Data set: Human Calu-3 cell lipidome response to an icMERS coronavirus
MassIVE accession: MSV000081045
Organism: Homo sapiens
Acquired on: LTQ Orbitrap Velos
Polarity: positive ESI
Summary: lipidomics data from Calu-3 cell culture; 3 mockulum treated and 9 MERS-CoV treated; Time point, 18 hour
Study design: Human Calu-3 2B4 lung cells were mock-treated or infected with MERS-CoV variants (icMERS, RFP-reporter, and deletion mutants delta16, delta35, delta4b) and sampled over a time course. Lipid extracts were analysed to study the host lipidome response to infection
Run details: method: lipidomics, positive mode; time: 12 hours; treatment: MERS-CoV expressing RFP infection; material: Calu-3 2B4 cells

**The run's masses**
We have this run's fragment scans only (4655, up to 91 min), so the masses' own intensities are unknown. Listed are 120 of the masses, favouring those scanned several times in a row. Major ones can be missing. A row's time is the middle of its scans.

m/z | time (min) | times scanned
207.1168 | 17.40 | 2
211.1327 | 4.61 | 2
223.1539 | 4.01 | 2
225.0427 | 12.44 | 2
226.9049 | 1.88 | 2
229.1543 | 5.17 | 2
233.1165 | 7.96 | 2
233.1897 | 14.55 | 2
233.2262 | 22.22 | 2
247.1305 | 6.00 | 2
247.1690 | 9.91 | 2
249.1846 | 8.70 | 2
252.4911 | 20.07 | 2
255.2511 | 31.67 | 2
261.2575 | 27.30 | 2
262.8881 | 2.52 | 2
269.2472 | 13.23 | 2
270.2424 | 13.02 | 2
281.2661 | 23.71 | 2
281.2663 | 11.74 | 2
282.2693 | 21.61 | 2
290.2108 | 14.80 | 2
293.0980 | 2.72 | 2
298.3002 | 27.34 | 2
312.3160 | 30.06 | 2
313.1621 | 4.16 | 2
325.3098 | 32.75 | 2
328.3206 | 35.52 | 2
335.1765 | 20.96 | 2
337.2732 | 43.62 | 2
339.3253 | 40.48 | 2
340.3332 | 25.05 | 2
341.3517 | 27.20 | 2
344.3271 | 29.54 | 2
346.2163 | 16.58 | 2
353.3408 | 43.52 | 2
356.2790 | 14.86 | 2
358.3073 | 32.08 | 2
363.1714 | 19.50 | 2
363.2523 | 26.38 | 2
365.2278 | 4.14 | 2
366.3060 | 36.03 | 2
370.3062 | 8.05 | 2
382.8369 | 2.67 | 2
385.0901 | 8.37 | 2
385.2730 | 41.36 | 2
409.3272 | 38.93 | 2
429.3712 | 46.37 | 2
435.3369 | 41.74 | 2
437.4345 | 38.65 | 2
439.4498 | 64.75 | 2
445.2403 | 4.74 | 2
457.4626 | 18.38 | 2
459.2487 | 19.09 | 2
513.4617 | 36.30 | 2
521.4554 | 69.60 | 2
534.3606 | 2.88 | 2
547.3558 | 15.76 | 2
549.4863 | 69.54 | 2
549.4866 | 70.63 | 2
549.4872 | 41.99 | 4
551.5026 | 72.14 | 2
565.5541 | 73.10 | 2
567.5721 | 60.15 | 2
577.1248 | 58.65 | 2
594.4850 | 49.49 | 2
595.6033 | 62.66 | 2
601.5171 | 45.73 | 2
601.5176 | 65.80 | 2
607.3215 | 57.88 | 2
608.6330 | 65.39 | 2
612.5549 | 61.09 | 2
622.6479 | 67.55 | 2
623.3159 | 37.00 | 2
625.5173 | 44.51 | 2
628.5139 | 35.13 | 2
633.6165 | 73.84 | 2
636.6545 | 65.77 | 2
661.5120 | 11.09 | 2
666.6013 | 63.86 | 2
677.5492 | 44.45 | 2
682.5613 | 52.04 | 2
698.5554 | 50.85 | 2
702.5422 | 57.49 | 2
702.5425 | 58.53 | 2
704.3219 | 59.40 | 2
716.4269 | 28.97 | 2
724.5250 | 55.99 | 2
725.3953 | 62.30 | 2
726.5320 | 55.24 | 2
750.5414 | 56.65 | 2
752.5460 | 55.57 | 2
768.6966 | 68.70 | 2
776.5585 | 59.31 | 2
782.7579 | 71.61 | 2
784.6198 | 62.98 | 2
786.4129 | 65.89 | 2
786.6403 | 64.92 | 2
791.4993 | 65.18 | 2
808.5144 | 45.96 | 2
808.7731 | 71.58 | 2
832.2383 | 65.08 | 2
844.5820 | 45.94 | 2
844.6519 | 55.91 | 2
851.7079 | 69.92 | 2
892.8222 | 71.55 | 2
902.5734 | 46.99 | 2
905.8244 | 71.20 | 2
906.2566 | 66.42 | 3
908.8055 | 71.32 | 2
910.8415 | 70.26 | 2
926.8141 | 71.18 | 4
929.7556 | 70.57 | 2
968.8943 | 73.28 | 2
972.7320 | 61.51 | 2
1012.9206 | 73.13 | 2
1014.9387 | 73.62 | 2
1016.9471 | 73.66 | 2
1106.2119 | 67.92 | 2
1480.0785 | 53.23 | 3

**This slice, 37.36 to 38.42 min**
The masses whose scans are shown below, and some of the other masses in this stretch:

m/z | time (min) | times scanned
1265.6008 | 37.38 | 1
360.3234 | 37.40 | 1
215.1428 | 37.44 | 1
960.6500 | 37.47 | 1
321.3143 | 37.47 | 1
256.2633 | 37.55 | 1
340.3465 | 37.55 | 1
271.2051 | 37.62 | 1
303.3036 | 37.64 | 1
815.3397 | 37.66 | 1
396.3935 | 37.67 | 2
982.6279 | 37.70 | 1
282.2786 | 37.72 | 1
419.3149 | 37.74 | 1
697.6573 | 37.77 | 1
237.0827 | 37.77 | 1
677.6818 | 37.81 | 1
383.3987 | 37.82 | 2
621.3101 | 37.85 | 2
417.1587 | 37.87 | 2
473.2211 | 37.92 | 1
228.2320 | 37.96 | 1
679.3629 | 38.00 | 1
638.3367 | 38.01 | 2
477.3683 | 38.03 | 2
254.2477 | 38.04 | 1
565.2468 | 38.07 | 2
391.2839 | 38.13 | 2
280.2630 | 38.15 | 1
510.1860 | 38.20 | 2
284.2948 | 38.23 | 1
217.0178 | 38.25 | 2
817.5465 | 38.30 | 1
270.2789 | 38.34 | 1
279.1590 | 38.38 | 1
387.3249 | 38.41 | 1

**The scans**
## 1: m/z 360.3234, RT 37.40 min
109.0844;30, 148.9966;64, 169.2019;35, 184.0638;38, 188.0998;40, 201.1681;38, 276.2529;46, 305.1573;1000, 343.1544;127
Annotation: Composition C22H43NNaO+; not identified further. Another ion of the same compound would help confirm this.

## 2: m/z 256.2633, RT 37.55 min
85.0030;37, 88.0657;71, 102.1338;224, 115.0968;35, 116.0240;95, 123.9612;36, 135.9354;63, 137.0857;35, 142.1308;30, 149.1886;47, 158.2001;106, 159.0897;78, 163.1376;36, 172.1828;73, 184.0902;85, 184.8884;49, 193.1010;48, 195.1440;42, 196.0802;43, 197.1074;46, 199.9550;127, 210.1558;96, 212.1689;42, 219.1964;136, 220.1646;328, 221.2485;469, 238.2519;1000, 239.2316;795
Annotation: Ion formula probably C16H34NO+. Much of the strong signal is not assigned to this ion.

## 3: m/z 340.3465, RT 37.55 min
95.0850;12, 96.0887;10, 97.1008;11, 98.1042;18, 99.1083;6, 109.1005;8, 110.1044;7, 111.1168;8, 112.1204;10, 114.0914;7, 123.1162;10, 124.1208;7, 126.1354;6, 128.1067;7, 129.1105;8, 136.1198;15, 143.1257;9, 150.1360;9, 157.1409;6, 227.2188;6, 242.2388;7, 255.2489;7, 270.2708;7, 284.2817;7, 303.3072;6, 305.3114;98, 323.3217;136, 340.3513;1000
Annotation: Small ions: 128.1067 C7H14NO+, 123.1162 C9H15+, 114.0914 C6H12NO+, 111.1168 C8H15+, 109.1005 C8H13+, 97.1008 C7H13+, 95.0850 C7H11+.

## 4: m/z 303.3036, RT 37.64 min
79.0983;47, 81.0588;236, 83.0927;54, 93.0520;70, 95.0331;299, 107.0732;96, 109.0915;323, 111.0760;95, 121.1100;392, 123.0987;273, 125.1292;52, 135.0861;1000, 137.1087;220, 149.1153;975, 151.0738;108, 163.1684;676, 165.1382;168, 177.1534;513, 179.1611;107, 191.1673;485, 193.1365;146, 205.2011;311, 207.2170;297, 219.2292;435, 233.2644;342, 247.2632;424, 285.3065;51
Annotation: Ion formula probably C22H39+. This scan alone may not settle the call. Much of the strong signal is not assigned to this ion.

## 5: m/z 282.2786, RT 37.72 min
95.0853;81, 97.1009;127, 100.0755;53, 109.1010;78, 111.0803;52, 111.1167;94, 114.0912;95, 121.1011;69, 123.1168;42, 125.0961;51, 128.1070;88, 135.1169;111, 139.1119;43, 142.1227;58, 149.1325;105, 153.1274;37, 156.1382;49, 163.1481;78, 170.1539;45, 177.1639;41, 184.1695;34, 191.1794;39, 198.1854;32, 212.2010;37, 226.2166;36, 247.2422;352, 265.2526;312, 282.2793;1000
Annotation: [M+H]+ of FA 18:1 amide, C18H35NO; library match, given at the level the spectrum supports. Belongs to fatty acid amide.
Assigned peaks:
- 95.0853 C7H11+ loss of C11H25NO
- 97.1009 C7H13+ loss of C11H23NO
- 100.0755 C5H10NO+ loss of C13H26
- 109.1010 C8H13+ loss of C10H23NO
- 111.0803 C7H11O+ loss of C11H25N
- 111.1167 C8H15+ loss of C10H21NO
- 114.0912 C6H12NO+ loss of C12H24
- 121.1011 C9H13+
- 123.1168 C9H15+ loss of C9H21NO
- 125.0961 C8H13O+ loss of C10H23N
- 128.1070 C7H14NO+ loss of C11H22
- 135.1169 C10H15+
- 139.1119 C9H15O+ loss of C9H21N
- 142.1227 C8H16NO+ loss of C10H20
- 149.1325 C11H17+
- 153.1274 C10H17O+ loss of C8H19N
- 156.1382 C9H18NO+ loss of C9H18
- 170.1539 C10H20NO+ loss of C8H16
- 184.1695 C11H22NO+ loss of C7H14
- 198.1854 C12H24NO+ loss of C6H12
- 212.2010 C13H26NO+ loss of C5H10
- 226.2166 C14H28NO+ loss of C4H8
- 247.2422 C18H31+ loss of H2O + NH3
- 265.2526 C18H33O+ loss of NH3
- 282.2793 C18H36NO+ precursor

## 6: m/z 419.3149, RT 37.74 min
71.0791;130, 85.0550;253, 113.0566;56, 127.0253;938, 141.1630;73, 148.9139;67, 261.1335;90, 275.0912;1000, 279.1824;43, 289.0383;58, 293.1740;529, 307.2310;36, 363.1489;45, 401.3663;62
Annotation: Ion formula probably C26H43O4+. This scan alone may not settle the call. Much of the strong signal is not assigned to this ion.

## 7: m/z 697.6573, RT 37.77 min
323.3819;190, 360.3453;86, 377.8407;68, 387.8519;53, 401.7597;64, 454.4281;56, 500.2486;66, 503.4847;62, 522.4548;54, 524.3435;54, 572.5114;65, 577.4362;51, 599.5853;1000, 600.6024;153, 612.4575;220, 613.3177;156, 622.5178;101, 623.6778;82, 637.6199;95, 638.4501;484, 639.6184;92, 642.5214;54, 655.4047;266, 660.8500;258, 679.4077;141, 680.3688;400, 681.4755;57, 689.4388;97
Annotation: Composition C44H86N2NaO2+; not identified further. Another ion of the same compound would help confirm this. Much of the strong signal is not assigned to this ion.

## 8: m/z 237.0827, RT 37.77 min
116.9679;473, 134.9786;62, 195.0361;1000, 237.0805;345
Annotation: Reads as inorganic or metal-containing ion.

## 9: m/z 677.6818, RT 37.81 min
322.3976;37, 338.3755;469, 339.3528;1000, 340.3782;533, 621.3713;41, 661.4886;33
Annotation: Ion formula probably C44H87N2O2+. The selected precursor is its M+2 isotope peak.

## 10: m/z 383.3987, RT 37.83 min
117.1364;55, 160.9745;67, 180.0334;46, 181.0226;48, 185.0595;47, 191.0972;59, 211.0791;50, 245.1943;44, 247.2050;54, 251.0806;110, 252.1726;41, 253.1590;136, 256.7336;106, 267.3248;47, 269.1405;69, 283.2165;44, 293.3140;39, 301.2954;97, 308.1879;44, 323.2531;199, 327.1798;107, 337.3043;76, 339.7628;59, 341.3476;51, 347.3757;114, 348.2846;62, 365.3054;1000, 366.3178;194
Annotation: Ion formula probably C24H51N2O+. This scan alone may not settle the call. Much of the strong signal is not assigned to this ion.

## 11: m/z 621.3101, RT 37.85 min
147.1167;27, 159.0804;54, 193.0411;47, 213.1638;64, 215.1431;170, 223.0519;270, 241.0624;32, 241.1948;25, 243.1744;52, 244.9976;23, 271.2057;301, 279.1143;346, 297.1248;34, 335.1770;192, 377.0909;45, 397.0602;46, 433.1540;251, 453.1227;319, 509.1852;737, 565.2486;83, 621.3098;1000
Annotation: Ion C33H51O7P2+, likely [M+H]+ of C33H50O7P2; structure open. Class: Benzene and substituted derivatives.
Assigned peaks:
- 159.0804 C11H11O+
- 213.1638 C16H21+
- 215.1431 C15H19O+
- 223.0519 C11H12O3P+
- 241.0624 C11H14O4P+
- 243.1744 C17H23O+
- 271.2057 C19H27O+
- 279.1143 C15H20O3P+
- 297.1248 C15H22O4P+
- 335.1770 C19H28O3P+
- 377.0909 C15H23O7P2+
- 397.0602 C17H19O7P2+
- 433.1540 C19H31O7P2+ loss of C14H20
- 453.1227 C21H27O7P2+ loss of C12H24
- 509.1852 C25H35O7P2+ loss of C8H16
- 565.2486 C29H43O7P2+ loss of C4H8
- 621.3098 C33H51O7P2+ precursor

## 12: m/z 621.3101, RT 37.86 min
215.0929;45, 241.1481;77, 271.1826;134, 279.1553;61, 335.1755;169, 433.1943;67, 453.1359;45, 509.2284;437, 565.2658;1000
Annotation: Composition C33H51O7P2+; not identified further. This scan alone may not settle the call.

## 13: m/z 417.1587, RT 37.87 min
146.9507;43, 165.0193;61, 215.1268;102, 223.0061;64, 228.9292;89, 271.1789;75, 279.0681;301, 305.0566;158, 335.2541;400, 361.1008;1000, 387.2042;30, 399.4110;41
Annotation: Ion formula probably C19H31O6P2+. This scan alone may not settle the call. Much of the strong signal is not assigned to this ion.

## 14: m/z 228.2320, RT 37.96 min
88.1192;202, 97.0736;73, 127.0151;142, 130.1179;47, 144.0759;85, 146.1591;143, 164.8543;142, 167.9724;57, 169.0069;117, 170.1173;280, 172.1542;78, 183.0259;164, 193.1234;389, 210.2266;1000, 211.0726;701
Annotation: Ion formula probably C14H30NO+. This scan alone may not settle the call. Much of the strong signal is not assigned to this ion.

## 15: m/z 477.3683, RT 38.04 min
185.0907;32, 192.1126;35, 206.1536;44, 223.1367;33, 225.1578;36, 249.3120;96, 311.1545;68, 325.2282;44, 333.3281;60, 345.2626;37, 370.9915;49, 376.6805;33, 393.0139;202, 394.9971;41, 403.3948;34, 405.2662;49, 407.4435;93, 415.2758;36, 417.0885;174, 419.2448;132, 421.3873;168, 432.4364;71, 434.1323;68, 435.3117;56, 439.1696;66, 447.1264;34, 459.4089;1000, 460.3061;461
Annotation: Ion formula probably C28H49N2O4+. This scan alone may not settle the call. Much of the strong signal is not assigned to this ion.

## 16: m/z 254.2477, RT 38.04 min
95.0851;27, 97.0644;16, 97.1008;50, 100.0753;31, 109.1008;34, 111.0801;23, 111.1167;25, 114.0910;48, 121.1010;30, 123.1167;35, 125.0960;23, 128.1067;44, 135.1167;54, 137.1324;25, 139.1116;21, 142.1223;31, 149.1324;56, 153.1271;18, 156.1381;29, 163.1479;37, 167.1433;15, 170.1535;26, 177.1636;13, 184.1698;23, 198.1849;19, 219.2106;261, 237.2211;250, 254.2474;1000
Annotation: Ion C16H32NO+, likely [M+H]+ of C16H31NO; structure open. Class: Fatty Acyls.
Assigned peaks:
- 95.0851 C7H11+ loss of C9H21NO
- 97.0644 C6H9O+ loss of C10H23N
- 97.1008 C7H13+ loss of C9H19NO
- 100.0753 C5H10NO+ loss of C11H22
- 109.1008 C8H13+ loss of C8H19NO
- 111.0801 C7H11O+ loss of C9H21N
- 111.1167 C8H15+ loss of C8H17NO
- 114.0910 C6H12NO+ loss of C10H20
- 121.1010 C9H13+
- 123.1167 C9H15+ loss of C7H17NO
- 125.0960 C8H13O+ loss of C8H19N
- 128.1067 C7H14NO+ loss of C9H18
- 135.1167 C10H15+
- 137.1324 C10H17+ loss of C6H15NO
- 139.1116 C9H15O+ loss of C7H17N
- 142.1223 C8H16NO+ loss of C8H16
- 153.1271 C10H17O+ loss of C6H15N
- 156.1381 C9H18NO+ loss of C7H14
- 167.1433 C11H19O+ loss of C5H13N
- 170.1535 C10H20NO+ loss of C6H12
- 177.1636 C13H21+
- 184.1698 C11H22NO+ loss of C5H10
- 198.1849 C12H24NO+ loss of C4H8
- 219.2106 C16H27+ loss of H2O + NH3
- 237.2211 C16H29O+ loss of NH3
- 254.2474 C16H32NO+ precursor

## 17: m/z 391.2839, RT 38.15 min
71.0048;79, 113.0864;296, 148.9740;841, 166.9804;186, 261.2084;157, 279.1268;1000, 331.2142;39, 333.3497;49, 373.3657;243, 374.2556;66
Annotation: Ion formula probably C24H39O4+. This scan alone may not settle the call. Much of the strong signal is not assigned to this ion.

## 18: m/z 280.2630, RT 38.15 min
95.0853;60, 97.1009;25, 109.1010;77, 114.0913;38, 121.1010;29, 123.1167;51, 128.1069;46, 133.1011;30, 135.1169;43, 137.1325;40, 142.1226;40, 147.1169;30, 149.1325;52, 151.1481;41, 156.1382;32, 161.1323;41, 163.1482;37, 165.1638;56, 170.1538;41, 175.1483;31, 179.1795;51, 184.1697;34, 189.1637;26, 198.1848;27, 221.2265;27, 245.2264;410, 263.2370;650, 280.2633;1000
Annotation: Composition C18H34NO+; not identified further. Class: Fatty Acyls.
Assigned peaks:
- 95.0853 C7H11+ loss of C11H23NO
- 109.1010 C8H13+ loss of C10H21NO
- 114.0913 C6H12NO+ loss of C12H22
- 121.1010 C9H13+ loss of C9H21NO
- 123.1167 C9H15+ loss of C9H19NO
- 128.1069 C7H14NO+ loss of C11H20
- 133.1011 C10H13+
- 135.1169 C10H15+ loss of C8H19NO
- 137.1325 C10H17+ loss of C8H17NO
- 142.1226 C8H16NO+ loss of C10H18
- 147.1169 C11H15+
- 149.1325 C11H17+ loss of C7H17NO
- 151.1481 C11H19+ loss of C7H15NO
- 156.1382 C9H18NO+ loss of C9H16
- 163.1482 C12H19+ loss of C6H15NO
- 165.1638 C12H21+ loss of C6H13NO
- 170.1538 C10H20NO+ loss of C8H14
- 179.1795 C13H23+ loss of C5H11NO
- 184.1697 C11H22NO+ loss of C7H12
- 198.1848 C12H24NO+ loss of C6H10
- 221.2265 C16H29+ loss of C2H5NO
- 245.2264 C18H29+ loss of H2O + NH3
- 263.2370 C18H31O+ loss of NH3
- 280.2633 C18H34NO+ precursor

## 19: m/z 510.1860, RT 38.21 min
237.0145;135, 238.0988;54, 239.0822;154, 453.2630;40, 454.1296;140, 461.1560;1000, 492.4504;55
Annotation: Ranked ion formulas (unconfirmed): C26H28N3O8+, score 0.20.

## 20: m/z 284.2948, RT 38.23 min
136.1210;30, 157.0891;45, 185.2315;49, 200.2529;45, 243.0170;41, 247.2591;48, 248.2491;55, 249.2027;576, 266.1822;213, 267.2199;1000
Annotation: Ion formula probably C18H38NO+. Much of the strong signal is not assigned to this ion.

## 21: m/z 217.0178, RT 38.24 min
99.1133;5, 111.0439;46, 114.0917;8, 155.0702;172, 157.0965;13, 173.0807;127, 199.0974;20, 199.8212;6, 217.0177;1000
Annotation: Small ions: 111.0439 C6H7O2+.

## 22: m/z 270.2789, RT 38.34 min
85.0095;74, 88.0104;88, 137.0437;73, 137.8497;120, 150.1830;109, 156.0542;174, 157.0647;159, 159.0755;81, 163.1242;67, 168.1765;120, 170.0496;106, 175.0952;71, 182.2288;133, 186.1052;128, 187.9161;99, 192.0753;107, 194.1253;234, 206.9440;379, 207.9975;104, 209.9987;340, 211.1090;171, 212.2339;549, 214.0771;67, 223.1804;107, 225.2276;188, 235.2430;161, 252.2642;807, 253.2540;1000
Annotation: Ion formula probably C17H36NO+. Much of the strong signal is not assigned to this ion.

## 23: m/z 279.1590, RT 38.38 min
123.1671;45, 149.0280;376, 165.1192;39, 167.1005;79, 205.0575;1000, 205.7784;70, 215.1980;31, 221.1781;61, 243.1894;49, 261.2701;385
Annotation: Composition C16H23O4+; not identified further. This scan alone may not settle the call. Much of the strong signal is not assigned to this ion.

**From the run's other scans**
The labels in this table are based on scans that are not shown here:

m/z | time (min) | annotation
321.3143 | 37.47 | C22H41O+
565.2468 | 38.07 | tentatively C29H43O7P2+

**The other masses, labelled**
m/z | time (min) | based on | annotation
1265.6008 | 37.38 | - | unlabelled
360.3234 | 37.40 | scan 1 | probably C22H43NNaO+
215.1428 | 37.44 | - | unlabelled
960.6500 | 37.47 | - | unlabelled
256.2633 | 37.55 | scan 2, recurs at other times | tentatively C16H34NO+ (the spectrum may be mixed) (perhaps background, or a peak's tail)
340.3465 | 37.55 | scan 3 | unlabelled
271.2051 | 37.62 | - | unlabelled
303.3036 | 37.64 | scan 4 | tentatively C22H39+ (the spectrum may be mixed)
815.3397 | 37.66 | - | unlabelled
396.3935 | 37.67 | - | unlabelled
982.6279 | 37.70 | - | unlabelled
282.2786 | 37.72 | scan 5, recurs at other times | putatively FA 18:1 amide, C18H35NO [M+H]+, usually a lab contaminant (perhaps background, or a peak's tail)
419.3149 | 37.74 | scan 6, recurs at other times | tentatively C26H43O4+ (the spectrum may be mixed) (perhaps background, or a peak's tail)
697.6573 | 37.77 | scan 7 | probably C44H86N2NaO2+ (the spectrum may be mixed)
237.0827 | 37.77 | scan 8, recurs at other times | probably an inorganic or metal-containing ion (perhaps background, or a peak's tail)
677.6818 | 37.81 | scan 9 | perhaps an isotope peak of C44H87N2O2+
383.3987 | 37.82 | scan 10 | tentatively C24H51N2O+ (the spectrum may be mixed)
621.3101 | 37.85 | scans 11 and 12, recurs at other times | probably C33H50O7P2 [M+H]+ (perhaps background, or a peak's tail)
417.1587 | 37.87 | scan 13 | tentatively C19H31O6P2+ (the spectrum may be mixed)
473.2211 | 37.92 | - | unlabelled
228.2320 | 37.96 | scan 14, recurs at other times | tentatively C14H30NO+ (the spectrum may be mixed) (perhaps background, or a peak's tail)
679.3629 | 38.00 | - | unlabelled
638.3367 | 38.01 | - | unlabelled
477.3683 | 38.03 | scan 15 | tentatively C28H49N2O4+ (the spectrum may be mixed)
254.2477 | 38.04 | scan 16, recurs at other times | probably C16H31NO [M+H]+ (perhaps background, or a peak's tail)
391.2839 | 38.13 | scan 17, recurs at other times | tentatively C24H39O4+ (the spectrum may be mixed) (perhaps background, or a peak's tail)
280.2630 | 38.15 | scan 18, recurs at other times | C18H34NO+ (perhaps background, or a peak's tail)
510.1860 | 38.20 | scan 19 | unlabelled
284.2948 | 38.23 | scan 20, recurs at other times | tentatively C18H38NO+ (the spectrum may be mixed) (perhaps background, or a peak's tail)
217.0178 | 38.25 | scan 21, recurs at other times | unlabelled (perhaps background, or a peak's tail)
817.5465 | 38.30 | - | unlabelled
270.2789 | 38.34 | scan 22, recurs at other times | tentatively C17H36NO+ (the spectrum may be mixed) (perhaps background, or a peak's tail)
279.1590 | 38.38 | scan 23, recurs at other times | probably C16H23O4+ (the spectrum may be mixed) (perhaps background, or a peak's tail)
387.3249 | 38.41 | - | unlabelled